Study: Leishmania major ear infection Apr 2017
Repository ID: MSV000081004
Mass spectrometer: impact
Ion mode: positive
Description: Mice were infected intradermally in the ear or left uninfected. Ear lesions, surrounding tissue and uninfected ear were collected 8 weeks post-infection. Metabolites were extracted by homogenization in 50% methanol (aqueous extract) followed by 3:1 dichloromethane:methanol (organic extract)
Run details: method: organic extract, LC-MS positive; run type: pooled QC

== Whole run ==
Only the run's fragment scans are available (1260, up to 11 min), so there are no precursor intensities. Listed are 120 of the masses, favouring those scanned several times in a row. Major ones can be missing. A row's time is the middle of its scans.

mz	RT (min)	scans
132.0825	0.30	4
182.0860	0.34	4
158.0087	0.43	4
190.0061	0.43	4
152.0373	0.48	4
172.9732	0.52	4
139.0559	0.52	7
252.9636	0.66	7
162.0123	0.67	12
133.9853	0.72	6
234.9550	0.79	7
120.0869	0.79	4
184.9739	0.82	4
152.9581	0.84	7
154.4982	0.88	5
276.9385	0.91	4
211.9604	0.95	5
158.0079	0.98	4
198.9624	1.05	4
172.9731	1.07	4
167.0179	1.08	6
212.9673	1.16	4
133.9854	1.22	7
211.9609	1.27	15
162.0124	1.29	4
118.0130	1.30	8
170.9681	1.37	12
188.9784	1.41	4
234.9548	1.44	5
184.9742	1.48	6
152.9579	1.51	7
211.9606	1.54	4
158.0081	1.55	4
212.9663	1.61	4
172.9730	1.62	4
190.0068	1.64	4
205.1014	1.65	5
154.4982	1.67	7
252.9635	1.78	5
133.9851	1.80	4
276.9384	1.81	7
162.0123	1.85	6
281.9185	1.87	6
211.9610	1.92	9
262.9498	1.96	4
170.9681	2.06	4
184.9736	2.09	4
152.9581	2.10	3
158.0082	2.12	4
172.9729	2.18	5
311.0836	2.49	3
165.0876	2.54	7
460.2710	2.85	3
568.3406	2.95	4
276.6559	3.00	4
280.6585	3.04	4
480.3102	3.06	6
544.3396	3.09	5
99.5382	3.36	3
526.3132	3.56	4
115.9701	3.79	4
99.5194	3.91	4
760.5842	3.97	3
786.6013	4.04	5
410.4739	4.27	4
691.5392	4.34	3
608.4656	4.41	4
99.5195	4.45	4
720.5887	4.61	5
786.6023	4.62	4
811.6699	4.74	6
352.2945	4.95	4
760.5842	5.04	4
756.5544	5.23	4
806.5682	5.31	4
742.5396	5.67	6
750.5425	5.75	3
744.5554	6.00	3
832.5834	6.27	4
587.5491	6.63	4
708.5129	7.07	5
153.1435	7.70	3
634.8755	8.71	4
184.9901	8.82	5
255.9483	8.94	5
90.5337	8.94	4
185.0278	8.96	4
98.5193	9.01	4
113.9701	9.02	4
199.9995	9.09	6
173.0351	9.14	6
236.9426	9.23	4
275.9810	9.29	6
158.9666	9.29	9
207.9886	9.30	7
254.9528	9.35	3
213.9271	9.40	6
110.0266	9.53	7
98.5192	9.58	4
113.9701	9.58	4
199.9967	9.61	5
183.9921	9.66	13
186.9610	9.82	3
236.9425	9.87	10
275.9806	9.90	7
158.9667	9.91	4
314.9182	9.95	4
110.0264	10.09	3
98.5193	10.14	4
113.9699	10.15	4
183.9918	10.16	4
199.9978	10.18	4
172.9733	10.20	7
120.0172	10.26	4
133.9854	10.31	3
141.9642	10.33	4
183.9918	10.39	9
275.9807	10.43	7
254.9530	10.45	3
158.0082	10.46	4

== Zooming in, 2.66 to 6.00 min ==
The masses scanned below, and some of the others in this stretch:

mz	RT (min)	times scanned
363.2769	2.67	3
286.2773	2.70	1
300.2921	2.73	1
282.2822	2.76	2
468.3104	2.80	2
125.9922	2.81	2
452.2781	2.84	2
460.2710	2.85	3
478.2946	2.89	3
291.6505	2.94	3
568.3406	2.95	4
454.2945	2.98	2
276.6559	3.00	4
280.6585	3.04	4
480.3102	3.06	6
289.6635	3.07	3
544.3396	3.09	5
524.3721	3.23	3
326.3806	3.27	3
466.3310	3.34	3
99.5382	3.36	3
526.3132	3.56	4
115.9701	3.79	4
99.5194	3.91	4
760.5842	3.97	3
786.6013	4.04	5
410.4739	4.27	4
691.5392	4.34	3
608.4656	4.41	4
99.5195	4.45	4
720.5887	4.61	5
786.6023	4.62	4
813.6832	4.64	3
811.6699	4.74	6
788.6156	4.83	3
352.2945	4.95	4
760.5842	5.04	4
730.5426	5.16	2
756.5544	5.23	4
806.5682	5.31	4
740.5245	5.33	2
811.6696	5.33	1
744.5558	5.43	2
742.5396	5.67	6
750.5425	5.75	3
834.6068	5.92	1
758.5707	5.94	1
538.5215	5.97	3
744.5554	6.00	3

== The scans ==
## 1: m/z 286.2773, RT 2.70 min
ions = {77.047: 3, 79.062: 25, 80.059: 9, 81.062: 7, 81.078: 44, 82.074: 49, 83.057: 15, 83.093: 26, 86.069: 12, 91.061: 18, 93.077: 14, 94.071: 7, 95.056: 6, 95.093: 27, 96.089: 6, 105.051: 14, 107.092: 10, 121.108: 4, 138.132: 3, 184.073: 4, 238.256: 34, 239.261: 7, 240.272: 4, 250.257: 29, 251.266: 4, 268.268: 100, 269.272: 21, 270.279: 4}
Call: Neutral losses: H2O to 268.268, 2 H2O to 250.257. Formula: undetermined. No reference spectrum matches.

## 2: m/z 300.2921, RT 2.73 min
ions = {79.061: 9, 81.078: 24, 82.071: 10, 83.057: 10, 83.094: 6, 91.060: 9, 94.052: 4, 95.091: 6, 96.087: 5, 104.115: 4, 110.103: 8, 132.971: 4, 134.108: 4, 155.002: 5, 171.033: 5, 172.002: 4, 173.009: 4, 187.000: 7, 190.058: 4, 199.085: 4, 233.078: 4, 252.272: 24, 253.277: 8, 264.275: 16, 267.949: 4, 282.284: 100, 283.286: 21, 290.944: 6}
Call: Best ion formula, uncertain: C18H38NO2+.

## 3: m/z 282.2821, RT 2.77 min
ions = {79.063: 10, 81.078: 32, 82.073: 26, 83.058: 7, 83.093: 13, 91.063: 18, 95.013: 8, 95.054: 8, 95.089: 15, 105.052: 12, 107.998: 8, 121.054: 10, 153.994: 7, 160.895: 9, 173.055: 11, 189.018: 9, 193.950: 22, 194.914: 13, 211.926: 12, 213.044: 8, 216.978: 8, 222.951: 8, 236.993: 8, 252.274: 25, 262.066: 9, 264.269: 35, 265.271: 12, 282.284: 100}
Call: Neutral losses: CH2O to 252.274. Formula: undetermined. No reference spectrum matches.

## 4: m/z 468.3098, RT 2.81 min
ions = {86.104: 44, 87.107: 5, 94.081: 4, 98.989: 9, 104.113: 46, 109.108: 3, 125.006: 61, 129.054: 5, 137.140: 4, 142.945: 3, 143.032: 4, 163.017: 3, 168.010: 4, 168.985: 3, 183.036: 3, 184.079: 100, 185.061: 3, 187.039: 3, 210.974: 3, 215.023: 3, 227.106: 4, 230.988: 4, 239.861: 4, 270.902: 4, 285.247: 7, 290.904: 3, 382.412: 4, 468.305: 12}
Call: Best ion formula, uncertain: C22H47NO7P+. Some main peaks are unassigned, so the spectrum may be mixed.

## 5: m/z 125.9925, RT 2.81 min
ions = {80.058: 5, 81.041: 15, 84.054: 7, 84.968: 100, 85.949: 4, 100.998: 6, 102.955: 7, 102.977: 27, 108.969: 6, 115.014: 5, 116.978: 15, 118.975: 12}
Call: Reads as inorganic or metal-containing ion.

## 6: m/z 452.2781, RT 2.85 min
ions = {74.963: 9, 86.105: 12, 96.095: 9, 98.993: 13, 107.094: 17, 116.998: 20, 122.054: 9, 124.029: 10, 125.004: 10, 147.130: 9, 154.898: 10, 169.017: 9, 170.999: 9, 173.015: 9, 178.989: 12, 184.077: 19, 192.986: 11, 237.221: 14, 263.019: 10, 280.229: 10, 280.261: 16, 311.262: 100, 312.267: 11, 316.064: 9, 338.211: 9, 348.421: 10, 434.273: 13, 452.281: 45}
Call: Best ion formula, uncertain: C21H43NO7P+.
Assigned peaks: m/z 184.077 C12H10NO+; m/z 237.221 C16H29O+; m/z 280.229 C17H30NO2+; m/z 311.262 C19H35O3+ (C2H8NO4P lost); m/z 338.211 C15H33NO5P+ (C6H10O2 lost); m/z 452.281 C21H43NO7P+ precursor

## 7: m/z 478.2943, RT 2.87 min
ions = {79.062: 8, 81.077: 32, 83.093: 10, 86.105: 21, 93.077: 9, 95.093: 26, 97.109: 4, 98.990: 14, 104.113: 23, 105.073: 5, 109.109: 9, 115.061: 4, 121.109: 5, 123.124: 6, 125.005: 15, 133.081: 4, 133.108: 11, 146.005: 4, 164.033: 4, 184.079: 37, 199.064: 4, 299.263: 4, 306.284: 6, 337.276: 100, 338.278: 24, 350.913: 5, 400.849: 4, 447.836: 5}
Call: Level 3: LPE 18:2 | C23H44NO7P | [M+H]+.
Assigned peaks: m/z 337.276 C21H37O3+ (C2H8NO4P lost)

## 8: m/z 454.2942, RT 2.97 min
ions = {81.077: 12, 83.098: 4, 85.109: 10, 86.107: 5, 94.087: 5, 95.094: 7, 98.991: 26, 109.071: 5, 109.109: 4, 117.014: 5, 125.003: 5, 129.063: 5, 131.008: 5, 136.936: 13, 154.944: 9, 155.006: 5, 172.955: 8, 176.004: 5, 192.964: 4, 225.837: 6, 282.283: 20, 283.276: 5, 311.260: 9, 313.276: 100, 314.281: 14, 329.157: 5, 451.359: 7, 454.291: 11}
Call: lysophosphatidylethanolamine; LPE 16:0; C21H44NO7P; [M+H]+.
Assigned peaks: m/z 311.260 C19H35O3+; m/z 313.276 C19H37O3+ (C2H8NO4P lost); m/z 454.291 C21H45NO7P+ precursor

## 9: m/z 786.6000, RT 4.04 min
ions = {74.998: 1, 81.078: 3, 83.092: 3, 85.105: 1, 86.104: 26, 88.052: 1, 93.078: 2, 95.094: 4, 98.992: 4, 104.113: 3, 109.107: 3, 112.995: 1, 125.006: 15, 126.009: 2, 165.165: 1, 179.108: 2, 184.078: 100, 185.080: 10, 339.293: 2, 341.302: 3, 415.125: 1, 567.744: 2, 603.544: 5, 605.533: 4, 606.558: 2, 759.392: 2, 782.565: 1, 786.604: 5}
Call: Composition C44H85NO8P+; not identified further.
Assigned peaks: m/z 184.078 C12H10NO+; m/z 786.604 C44H85NO8P+ precursor

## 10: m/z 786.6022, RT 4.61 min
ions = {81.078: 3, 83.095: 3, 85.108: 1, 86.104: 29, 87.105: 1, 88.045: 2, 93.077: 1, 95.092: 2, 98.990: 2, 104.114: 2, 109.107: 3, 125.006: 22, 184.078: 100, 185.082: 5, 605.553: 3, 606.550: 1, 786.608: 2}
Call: Composition C44H85NO8P+; not identified further. Class: Glycerophospholipids.
Assigned peaks: m/z 184.078 C12H10NO+; m/z 786.608 C44H85NO8P+ precursor

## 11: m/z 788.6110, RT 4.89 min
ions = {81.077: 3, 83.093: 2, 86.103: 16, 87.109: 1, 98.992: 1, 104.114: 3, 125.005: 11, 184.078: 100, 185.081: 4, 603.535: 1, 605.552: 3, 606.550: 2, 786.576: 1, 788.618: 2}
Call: Ion C44H87NO8P+, likely [M+H]+ of C44H86NO8P; structure open.
Assigned peaks: m/z 184.078 C12H10NO+; m/z 788.618 C44H87NO8P+ precursor

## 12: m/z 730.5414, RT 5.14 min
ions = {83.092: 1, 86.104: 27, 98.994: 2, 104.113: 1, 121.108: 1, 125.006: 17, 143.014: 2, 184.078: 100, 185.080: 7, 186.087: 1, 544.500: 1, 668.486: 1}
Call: Lipid PC 32:2 (C40H76NO8P, [M+H]+); chains and positions are not fixed.
Assigned peaks: m/z 184.078 C12H10NO+

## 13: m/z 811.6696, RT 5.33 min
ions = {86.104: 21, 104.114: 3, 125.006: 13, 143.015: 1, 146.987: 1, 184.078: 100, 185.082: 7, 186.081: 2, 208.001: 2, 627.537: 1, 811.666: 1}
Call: Ion C47H92N2O6P+, likely [M+H]+ of C47H91N2O6P; structure open. Class: Sphingolipids.

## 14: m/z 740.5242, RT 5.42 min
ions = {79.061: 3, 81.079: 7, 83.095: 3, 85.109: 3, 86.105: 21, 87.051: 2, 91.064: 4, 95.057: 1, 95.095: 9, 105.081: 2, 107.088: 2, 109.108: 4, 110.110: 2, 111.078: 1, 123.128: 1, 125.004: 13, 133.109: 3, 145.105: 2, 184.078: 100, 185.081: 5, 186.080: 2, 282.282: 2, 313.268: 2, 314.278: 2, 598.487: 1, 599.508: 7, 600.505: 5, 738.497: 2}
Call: Composition C41H75NO8P+; not identified further.
Assigned peaks: m/z 184.078 C12H10NO+; m/z 599.508 C39H67O4+ (C2H8NO4P lost); m/z 600.505 C38H66NO4+ (C3H9O4P lost)

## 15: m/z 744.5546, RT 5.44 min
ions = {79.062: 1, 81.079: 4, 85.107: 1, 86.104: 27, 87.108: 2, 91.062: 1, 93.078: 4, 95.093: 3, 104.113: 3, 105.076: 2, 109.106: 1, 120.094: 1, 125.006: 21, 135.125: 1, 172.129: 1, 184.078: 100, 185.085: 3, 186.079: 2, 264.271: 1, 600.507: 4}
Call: Ion C41H79NO8P+, likely [M+H]+ of C41H78NO8P; structure open.
Assigned peaks: m/z 184.078 C12H10NO+

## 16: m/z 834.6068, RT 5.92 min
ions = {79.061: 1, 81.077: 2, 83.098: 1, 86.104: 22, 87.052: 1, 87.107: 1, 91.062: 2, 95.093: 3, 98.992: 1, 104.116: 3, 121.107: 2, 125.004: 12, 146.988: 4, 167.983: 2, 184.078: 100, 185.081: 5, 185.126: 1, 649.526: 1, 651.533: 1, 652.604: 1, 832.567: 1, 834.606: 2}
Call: Lipid PC 40:6 (C48H84NO8P, [M+H]+); chains and positions are not fixed.
Assigned peaks: m/z 184.078 C12H10NO+; m/z 834.606 C48H85NO8P+ precursor

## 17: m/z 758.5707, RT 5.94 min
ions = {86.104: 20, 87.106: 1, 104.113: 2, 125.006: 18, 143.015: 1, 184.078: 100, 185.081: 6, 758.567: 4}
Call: Tentatively the lipid PC 34:2 (C42H80NO8P, [M+H]+).
Assigned peaks: m/z 184.078 C12H10NO+; m/z 758.567 C42H81NO8P+ precursor

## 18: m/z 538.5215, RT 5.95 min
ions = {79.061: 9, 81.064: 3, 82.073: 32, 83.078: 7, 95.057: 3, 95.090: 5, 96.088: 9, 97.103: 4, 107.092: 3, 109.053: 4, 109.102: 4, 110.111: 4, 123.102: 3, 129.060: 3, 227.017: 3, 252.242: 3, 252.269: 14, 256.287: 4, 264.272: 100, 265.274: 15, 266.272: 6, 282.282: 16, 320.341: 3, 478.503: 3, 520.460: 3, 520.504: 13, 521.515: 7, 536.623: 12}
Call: ceramide; Cer 18:1;O2/16:0; C34H67NO3; [M+H]+.
Assigned peaks: m/z 109.102 C8H13+; m/z 252.269 C17H34N+; m/z 264.272 C18H34N+; m/z 282.282 C18H36NO+

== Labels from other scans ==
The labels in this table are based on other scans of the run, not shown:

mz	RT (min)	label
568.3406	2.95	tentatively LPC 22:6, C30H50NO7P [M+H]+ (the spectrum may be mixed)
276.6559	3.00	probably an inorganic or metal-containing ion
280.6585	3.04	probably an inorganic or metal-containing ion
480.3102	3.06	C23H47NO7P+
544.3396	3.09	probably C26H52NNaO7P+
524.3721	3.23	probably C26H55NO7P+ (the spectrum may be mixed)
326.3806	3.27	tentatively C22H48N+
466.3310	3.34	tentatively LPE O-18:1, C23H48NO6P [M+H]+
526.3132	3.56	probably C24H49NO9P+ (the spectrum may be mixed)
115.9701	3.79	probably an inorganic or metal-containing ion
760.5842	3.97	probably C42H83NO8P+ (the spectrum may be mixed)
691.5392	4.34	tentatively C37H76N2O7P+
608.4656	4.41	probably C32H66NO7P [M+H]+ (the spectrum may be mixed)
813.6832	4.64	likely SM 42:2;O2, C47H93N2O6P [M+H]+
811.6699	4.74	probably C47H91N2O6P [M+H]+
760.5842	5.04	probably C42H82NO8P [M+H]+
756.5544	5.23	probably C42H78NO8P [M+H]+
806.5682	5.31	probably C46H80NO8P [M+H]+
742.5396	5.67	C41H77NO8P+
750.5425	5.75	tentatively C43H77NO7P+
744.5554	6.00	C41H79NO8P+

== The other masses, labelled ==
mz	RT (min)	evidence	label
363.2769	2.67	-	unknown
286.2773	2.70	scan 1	unknown
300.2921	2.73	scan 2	tentatively C18H38NO2+
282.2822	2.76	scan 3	unknown
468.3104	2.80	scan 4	tentatively C22H47NO7P+ (the spectrum may be mixed)
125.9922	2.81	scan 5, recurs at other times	probably an inorganic or metal-containing ion (perhaps background, or a peak's tail)
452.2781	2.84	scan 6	tentatively C21H43NO7P+
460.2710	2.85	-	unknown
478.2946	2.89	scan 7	LPE 18:2, C23H44NO7P [M+H]+
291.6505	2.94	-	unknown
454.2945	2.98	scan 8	LPE 16:0, C21H44NO7P [M+H]+
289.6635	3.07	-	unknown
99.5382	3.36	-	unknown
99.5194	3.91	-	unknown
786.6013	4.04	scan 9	C44H85NO8P+
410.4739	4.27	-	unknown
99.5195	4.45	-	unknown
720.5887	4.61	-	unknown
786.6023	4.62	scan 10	C44H85NO8P+
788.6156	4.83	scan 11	probably C44H86NO8P [M+H]+
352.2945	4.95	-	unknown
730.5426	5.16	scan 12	PC 32:2, C40H76NO8P [M+H]+
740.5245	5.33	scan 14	C41H75NO8P+
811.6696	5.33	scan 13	probably C47H91N2O6P [M+H]+
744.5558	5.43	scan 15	probably C41H78NO8P [M+H]+
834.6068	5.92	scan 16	PC 40:6, C48H84NO8P [M+H]+
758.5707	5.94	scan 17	tentatively PC 34:2, C42H80NO8P [M+H]+
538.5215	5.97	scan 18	Cer 18:1;O2/16:0, C34H67NO3 [M+H]+